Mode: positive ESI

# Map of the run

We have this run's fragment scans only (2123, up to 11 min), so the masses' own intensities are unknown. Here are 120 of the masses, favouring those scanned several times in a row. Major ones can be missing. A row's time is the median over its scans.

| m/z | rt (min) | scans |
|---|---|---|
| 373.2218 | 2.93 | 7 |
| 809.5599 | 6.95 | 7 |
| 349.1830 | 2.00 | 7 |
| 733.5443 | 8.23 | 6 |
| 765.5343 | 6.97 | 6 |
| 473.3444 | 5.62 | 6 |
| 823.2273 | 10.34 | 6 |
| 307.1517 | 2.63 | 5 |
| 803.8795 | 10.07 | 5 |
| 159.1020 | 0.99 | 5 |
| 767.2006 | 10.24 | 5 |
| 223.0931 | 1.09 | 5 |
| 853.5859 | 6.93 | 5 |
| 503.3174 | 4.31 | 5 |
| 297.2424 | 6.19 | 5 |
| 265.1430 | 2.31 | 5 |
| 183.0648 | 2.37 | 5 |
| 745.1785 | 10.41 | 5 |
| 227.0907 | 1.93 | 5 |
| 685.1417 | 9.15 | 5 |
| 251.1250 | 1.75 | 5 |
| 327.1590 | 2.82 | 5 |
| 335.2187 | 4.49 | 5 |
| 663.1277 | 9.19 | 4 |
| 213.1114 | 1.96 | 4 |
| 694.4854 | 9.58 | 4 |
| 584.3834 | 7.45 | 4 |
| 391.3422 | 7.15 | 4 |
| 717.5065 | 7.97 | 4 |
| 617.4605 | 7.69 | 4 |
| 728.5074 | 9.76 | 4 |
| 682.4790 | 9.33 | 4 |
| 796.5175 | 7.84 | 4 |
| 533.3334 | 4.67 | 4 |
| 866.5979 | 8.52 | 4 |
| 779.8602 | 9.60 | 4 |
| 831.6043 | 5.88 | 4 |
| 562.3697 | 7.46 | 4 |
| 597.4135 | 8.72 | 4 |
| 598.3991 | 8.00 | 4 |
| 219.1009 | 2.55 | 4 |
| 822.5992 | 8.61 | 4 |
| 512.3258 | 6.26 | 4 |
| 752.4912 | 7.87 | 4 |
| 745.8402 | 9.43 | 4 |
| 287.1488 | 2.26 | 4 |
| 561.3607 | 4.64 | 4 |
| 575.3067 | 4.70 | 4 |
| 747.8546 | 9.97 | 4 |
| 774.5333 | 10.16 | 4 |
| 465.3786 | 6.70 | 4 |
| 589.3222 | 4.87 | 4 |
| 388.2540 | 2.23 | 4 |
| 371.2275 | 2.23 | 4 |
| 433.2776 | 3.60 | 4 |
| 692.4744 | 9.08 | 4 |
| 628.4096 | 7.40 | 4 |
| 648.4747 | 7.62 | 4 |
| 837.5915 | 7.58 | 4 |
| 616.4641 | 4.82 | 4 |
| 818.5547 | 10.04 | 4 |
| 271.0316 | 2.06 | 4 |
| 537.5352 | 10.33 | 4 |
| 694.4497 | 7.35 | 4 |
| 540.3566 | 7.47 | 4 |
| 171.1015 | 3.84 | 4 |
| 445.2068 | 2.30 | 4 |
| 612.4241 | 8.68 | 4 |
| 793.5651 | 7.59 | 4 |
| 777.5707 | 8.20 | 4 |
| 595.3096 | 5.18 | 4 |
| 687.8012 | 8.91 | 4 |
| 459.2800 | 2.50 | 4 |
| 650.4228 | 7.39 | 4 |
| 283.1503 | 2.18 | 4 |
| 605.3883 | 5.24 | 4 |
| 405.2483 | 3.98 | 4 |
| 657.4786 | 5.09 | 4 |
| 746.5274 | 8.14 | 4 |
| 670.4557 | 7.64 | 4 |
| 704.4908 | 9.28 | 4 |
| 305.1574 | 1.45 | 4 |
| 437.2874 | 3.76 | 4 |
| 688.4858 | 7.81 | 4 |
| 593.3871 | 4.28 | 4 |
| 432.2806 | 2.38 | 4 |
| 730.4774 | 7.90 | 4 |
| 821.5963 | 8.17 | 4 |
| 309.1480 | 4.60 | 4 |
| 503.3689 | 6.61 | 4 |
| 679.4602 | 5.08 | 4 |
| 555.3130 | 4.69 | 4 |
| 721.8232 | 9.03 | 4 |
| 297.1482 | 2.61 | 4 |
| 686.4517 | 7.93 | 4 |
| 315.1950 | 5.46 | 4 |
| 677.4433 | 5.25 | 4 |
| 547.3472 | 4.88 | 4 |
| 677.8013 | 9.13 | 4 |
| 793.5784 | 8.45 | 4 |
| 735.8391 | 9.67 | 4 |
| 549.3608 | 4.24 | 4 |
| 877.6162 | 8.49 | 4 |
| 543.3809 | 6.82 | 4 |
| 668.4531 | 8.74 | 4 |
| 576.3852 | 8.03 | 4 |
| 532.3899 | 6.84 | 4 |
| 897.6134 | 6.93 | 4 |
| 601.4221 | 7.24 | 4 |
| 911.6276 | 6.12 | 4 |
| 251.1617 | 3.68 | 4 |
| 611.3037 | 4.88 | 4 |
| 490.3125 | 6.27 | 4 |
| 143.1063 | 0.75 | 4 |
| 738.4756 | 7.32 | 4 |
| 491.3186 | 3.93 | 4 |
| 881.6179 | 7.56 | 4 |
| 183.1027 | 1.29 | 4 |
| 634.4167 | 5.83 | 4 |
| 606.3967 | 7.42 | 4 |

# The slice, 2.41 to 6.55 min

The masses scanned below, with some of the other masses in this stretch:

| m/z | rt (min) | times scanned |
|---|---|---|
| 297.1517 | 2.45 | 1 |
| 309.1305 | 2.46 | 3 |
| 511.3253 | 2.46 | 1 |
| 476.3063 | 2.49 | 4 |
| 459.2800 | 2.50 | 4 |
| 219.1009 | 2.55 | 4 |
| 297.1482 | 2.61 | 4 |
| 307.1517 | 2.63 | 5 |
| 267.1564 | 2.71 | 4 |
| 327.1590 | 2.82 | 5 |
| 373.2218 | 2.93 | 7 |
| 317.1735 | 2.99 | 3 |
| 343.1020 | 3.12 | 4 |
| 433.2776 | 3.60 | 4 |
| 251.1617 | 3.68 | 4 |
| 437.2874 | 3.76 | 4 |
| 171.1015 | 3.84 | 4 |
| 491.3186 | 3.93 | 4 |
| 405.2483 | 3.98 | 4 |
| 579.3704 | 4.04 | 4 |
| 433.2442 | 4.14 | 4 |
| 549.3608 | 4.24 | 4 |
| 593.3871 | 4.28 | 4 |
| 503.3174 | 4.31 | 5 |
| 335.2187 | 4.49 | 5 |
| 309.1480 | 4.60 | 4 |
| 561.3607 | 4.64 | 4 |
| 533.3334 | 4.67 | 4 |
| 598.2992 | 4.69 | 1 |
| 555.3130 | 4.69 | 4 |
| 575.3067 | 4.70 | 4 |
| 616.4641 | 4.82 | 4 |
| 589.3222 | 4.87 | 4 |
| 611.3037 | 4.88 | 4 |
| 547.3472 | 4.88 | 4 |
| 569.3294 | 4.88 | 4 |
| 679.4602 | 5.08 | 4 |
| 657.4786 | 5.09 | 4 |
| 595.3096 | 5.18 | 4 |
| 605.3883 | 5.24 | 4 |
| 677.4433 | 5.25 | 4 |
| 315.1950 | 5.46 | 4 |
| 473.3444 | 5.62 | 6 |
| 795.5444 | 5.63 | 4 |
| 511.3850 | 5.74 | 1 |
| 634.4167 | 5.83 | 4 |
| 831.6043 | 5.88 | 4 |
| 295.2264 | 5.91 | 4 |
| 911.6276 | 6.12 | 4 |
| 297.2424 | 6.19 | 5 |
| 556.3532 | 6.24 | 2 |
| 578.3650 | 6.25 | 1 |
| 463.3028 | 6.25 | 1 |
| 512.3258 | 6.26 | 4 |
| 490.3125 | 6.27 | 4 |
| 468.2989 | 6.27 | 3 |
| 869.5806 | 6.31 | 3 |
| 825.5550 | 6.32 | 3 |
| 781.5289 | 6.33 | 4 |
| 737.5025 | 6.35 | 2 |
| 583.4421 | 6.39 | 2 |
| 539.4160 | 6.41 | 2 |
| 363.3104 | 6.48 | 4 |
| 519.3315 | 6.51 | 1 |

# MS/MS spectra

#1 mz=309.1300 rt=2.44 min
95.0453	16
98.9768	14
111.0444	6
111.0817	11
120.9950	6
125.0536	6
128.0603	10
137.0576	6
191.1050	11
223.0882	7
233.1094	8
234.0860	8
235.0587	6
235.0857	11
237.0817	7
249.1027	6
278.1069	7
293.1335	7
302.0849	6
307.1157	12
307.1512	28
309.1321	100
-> Tentative composition C14H22NaO6+. This scan alone may not settle the call.

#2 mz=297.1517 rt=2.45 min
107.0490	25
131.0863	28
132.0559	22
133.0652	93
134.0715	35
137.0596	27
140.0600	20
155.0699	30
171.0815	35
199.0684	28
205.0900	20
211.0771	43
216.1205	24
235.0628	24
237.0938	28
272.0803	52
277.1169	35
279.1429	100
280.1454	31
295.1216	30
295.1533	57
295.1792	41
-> Low-mass fragments fit 155.0699 C8H11O3+, 107.0490 C7H7O+.

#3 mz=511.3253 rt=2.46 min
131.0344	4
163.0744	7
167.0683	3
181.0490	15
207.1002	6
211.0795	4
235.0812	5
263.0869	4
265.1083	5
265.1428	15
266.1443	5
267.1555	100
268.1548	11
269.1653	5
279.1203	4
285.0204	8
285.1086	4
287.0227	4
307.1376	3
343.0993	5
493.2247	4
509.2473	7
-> Ion formula C26H48NaO8+; adduct and structure open. This scan alone may not settle the call. (p = 0.92).
Annotated peaks: 163.0744 C10H11O2+; 181.0490 C9H9O4+; 235.0812 C9H15O7+; 265.1428 C15H21O4+; 267.1555 C13H24NaO4+

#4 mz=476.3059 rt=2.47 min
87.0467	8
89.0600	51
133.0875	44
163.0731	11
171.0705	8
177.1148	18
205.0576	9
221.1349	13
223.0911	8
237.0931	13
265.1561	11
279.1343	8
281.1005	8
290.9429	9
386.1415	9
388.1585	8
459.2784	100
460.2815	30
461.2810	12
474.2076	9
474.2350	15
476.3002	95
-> Neutral losses: NH3 to 459.2784. Low-mass fragments fit 89.0600 C4H9O2+. Possible markers: 89.0600 (polyethylene glycol unit).

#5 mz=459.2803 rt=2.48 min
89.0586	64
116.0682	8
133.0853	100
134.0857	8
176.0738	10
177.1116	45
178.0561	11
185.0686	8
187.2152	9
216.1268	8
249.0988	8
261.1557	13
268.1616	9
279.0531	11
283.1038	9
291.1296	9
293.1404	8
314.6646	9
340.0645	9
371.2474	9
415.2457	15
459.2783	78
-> [M+H]+ of C20H42O11, probably decaethylene glycol, OCCOCCOCCOCCOCCOCCOCCOCCOCCOCCO. (p = 0.81). Likely class: Organooxygen compounds.
Chance of each structure for C20H42O11 [M+H]+: decaethylene glycol, OCCOCCOCCOCCOCCOCCOCCOCCOCCOCCO (81%); other (19%)
Annotated peaks: 89.0586 C4H9O2+ from *CCOCCO; 133.0853 C6H13O3+ from *CCOCCOCCO; 177.1116 C8H17O4+ from *CCOCCOCCOCCO; 459.2783 C20H43O11+ precursor

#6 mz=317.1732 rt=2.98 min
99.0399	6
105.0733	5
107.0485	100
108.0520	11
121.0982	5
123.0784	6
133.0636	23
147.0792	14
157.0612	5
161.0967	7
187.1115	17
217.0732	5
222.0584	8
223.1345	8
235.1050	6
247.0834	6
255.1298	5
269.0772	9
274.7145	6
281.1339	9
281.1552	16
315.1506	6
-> Likely formula C19H24O4 ([M+H]+, ion C19H25O4+). This scan alone may not settle the call. (p = 0.75).
Annotated peaks: 107.0485 C7H7O+; 133.0636 C9H9O+; 147.0792 C10H11O+; 161.0967 C11H13O+; 187.1115 C13H15O+

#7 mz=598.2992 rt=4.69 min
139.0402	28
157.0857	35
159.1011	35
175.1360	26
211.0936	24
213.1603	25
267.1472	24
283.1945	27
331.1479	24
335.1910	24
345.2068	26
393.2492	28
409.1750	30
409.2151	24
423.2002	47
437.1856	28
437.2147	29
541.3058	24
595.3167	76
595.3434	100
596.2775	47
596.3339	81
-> Low-mass fragments fit 159.1011 C8H15O3+, 157.0857 C8H13O3+.

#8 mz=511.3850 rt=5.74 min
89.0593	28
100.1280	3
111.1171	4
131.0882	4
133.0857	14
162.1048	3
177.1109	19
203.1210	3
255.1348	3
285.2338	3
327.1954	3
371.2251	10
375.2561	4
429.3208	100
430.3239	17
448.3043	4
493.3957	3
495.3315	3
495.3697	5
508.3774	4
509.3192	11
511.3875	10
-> Tentative composition C26H55O9+. (p = 0.56).
Chance of each structure for C26H54O9 [M+H]+: CCCCCCCCCCOCCOCCOCCOCCOCCOCCOCCOCCO (39%); other (61%)
Annotated peaks: 89.0593 C4H9O2+; 133.0857 C6H13O3+; 177.1109 C8H17O4+; 429.3208 C24H45O6+; 511.3875 C26H55O9+ precursor

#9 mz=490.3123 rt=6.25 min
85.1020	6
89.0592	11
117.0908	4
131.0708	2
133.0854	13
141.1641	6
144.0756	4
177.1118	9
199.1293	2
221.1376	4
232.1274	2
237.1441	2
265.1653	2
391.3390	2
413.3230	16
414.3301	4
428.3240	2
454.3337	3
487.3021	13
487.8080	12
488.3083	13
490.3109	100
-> Neutral losses: HCl to 454.3337. Low-mass fragments fit 141.1641 C10H21+, 117.0908 C6H13O2+, 89.0592 C4H9O2+. Possible markers: 89.0592 (polyethylene glycol unit).

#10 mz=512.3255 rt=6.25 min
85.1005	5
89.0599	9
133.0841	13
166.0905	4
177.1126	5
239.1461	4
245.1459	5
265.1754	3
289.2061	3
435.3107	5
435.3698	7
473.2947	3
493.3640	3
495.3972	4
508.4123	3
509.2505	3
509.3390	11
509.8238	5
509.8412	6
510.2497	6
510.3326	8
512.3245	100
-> Low-mass fragments fit 89.0599 C4H9O2+, 85.1005 C6H13+. Possible markers: 89.0599 (polyethylene glycol unit).

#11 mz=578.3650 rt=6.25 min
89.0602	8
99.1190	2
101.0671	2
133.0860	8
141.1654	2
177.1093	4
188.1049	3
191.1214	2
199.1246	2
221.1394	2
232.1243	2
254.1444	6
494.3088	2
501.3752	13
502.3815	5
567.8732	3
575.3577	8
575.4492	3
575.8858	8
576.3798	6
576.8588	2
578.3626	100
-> Low-mass fragments fit 133.0860 C6H13O3+, 89.0602 C4H9O2+. Possible markers: 133.0860 (polyethylene glycol unit), 89.0602 (polyethylene glycol unit).

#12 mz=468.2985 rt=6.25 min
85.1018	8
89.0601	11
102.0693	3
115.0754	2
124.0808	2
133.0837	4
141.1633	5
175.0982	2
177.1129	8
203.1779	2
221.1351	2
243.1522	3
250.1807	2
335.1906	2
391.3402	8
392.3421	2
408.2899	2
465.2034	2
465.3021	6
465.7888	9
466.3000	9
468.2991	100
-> Low-mass fragments fit 141.1633 C10H21+, 115.0754 C6H11O2+, 89.0601 C4H9O2+. Possible markers: 89.0601 (polyethylene glycol unit).

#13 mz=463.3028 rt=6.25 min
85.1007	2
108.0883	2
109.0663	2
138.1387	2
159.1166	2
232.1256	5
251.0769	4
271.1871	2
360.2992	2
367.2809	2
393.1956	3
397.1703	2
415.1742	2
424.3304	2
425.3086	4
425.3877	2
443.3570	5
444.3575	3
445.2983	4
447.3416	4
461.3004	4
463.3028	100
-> Tentative composition C25H44NaO6+. This ion alone may not settle the call.

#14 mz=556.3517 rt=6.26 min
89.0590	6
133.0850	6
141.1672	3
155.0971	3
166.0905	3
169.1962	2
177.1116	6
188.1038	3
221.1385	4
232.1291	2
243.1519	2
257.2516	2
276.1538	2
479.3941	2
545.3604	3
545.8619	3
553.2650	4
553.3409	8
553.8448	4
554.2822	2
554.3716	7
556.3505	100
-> Low-mass fragments fit 89.0590 C4H9O2+. Possible markers: 89.0590 (polyethylene glycol unit).

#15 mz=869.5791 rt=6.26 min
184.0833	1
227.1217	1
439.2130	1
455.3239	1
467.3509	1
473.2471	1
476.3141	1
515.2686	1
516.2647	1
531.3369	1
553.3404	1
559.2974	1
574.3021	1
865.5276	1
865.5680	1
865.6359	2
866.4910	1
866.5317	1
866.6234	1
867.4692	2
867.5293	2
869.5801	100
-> Tentative composition C42H86NaO16+. This ion alone may not settle the call.

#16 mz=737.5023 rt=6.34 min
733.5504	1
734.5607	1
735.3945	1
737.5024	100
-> Tentative composition C36H74NaO13+. This scan alone may not settle the call.

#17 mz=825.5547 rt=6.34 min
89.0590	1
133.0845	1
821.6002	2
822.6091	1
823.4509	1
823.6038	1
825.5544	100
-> Tentative composition C40H82NaO15+. This ion alone may not settle the call.

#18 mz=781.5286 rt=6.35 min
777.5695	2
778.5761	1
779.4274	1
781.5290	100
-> Tentative composition C38H78NaO14+. This ion alone may not settle the call.

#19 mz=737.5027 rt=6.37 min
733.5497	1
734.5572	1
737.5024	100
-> Tentative composition C36H74NaO13+. This scan alone may not settle the call.

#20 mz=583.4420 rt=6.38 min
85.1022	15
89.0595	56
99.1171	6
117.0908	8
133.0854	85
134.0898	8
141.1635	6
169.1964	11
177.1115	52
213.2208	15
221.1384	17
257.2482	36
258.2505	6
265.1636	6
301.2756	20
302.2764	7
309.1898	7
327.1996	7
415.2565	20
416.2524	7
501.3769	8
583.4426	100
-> Tentatively Polidocanol, CCCCCCCCCCCCOCCOCCOCCOCCOCCOCCOCCOCCOCCO or a related isomer (C30H62O10, [M+H]+). (p = 0.58). Likely class: Organooxygen compounds.
Annotated peaks: 89.0595 C4H9O2+; 99.1171 C7H15+; 117.0908 C6H13O2+; 133.0854 C6H13O3+; 141.1635 C10H21+; 177.1115 C8H17O4+; 213.2208 C14H29O+; 221.1384 C10H21O5+; 257.2482 C16H33O2+; 265.1636 C12H25O6+; 309.1898 C14H29O7+; 327.1996 C14H31O8+; 501.3769 C28H53O7+; 583.4426 C30H63O10+ precursor

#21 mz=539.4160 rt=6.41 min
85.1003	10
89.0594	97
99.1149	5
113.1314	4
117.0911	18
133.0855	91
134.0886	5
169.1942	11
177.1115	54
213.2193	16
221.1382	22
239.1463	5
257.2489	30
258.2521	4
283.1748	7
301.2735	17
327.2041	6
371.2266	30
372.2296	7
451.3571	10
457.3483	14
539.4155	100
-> Tentatively Octaethylene glycol monododecyl ether, CCCCCCCCCCCCOCCOCCOCCOCCOCCOCCOCCOCCO or a related isomer (C28H58O9, [M+H]+). (p = 0.51). Likely class: Organooxygen compounds.
Annotated peaks: 85.1003 C6H13+; 89.0594 C4H9O2+; 113.1314 C8H17+; 117.0911 C6H13O2+; 133.0855 C6H13O3+; 169.1942 C12H25+; 177.1115 C8H17O4+; 221.1382 C10H21O5+; 283.1748 C12H27O7+; 301.2735 C18H37O3+; 371.2266 C16H35O9+; 539.4155 C28H59O9+ precursor

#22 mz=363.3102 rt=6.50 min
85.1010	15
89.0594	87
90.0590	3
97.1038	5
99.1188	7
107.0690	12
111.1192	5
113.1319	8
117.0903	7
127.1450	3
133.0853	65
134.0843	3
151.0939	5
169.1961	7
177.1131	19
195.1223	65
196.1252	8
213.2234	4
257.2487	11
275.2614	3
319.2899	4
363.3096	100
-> Tentatively 3,6,9,12-Tetraoxatetracosan-1-ol, CCCCCCCCCCCCOCCOCCOCCOCCO or a related isomer (C20H42O5, [M+H]+). (p = 0.58). Likely class: Organooxygen compounds.
Chance of each structure for C20H42O5 [M+H]+: 3,6,9,12-Tetraoxatetracosan-1-ol, CCCCCCCCCCCCOCCOCCOCCOCCO (41%); other (59%)
Annotated peaks: 85.1010 C6H13+; 113.1319 C8H17+; 117.0903 C6H13O2+; 195.1223 C8H19O5+; 363.3096 C20H43O5+ precursor

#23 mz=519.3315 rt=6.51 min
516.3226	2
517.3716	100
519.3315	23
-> Tentative composition C28H48NaO7+. This ion alone may not settle the call. Much of the strong signal is not assigned to this ion.

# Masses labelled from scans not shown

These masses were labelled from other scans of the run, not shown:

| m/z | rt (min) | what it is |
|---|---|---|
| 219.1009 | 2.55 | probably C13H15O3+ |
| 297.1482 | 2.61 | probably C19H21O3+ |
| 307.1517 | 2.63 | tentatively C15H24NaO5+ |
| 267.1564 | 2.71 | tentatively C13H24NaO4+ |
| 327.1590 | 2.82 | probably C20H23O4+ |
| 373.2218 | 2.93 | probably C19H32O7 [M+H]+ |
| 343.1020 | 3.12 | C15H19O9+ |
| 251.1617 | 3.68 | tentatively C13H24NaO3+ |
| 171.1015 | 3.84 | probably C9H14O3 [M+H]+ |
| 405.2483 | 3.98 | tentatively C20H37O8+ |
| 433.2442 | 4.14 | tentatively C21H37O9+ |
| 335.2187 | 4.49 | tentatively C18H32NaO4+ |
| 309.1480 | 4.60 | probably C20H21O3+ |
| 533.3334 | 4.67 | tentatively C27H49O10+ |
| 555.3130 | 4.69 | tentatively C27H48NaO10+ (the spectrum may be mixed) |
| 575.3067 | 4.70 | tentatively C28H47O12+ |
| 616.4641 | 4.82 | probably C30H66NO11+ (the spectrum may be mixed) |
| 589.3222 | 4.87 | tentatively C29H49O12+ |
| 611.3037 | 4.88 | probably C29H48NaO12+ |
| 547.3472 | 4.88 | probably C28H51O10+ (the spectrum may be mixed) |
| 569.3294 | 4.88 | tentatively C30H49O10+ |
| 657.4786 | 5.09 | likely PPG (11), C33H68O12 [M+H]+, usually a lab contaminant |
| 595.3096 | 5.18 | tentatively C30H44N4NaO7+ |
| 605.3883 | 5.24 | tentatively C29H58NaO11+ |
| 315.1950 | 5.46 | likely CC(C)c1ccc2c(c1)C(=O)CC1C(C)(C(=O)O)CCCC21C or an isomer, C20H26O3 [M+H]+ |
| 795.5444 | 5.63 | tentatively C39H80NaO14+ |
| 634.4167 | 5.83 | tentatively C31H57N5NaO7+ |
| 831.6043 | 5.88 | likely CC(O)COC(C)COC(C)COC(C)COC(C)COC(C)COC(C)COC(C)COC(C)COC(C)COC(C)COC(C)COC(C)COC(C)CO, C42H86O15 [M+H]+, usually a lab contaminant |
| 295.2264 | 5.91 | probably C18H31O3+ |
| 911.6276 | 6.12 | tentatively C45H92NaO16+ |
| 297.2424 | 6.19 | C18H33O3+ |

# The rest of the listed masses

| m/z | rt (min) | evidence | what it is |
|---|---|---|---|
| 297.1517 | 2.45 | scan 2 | unlabelled |
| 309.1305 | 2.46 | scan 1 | tentatively C14H22NaO6+ |
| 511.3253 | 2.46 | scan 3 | probably C26H48NaO8+ |
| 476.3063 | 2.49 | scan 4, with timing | probably [M+NH4]+ of the molecule that gives 459.2800 (likely decaethylene glycol), usually a lab contaminant |
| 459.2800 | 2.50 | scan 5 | likely decaethylene glycol, C20H42O11 [M+H]+, usually a lab contaminant |
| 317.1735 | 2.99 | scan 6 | probably C19H24O4 [M+H]+ |
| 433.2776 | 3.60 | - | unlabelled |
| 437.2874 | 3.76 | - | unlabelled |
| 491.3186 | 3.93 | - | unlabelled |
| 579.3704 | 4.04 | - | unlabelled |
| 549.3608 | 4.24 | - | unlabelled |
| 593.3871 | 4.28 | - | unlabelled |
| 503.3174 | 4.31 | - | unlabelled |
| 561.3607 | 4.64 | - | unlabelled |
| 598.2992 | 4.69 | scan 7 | unlabelled |
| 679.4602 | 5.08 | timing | probably [M+Na]+ of the molecule that gives 657.4786 (likely PPG (11)), usually a lab contaminant |
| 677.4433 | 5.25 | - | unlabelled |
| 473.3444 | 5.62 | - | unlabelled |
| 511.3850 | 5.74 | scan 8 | tentatively C26H55O9+ |
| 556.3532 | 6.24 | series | likely a PEG-type polymer or detergent, one of a series 44.026 Da apart in neutral mass |
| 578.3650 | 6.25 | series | likely a PEG-type polymer or detergent, one of a series 44.026 Da apart in neutral mass |
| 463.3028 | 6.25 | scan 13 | tentatively C25H44NaO6+ |
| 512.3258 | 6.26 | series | likely a PEG-type polymer or detergent, one of a series 44.026 Da apart in neutral mass |
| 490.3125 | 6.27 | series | likely a PEG-type polymer or detergent, one of a series 44.026 Da apart in neutral mass |
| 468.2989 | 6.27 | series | likely a PEG-type polymer or detergent, one of a series 44.026 Da apart in neutral mass |
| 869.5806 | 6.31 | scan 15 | tentatively C42H86NaO16+ |
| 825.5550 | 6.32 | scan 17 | tentatively C40H82NaO15+ |
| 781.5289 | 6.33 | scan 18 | tentatively C38H78NaO14+ |
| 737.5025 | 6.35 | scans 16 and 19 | tentatively C36H74NaO13+ |
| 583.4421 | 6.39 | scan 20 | tentatively Polidocanol or an isomer, C30H62O10 [M+H]+, usually a lab contaminant |
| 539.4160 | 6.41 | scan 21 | tentatively Octaethylene glycol monododecyl ether or an isomer, C28H58O9 [M+H]+, usually a lab contaminant |
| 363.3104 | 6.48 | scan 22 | tentatively 3,6,9,12-Tetraoxatetracosan-1-ol or an isomer, C20H42O5 [M+H]+, usually a lab contaminant |
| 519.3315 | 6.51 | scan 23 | tentatively C28H48NaO7+ (the spectrum may be mixed) |

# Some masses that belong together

- At 2.50 min, 2 masses probably come from one molecule, likely decaethylene glycol (C20H42O11), usually a lab contaminant: 459.2800 [M+H]+ and 476.3063 [M+NH4]+.
- At 5.09 min, 2 masses probably come from one molecule, likely PPG (11) (C33H68O12), usually a lab contaminant: 657.4786 [M+H]+ and 679.4602 [M+Na]+.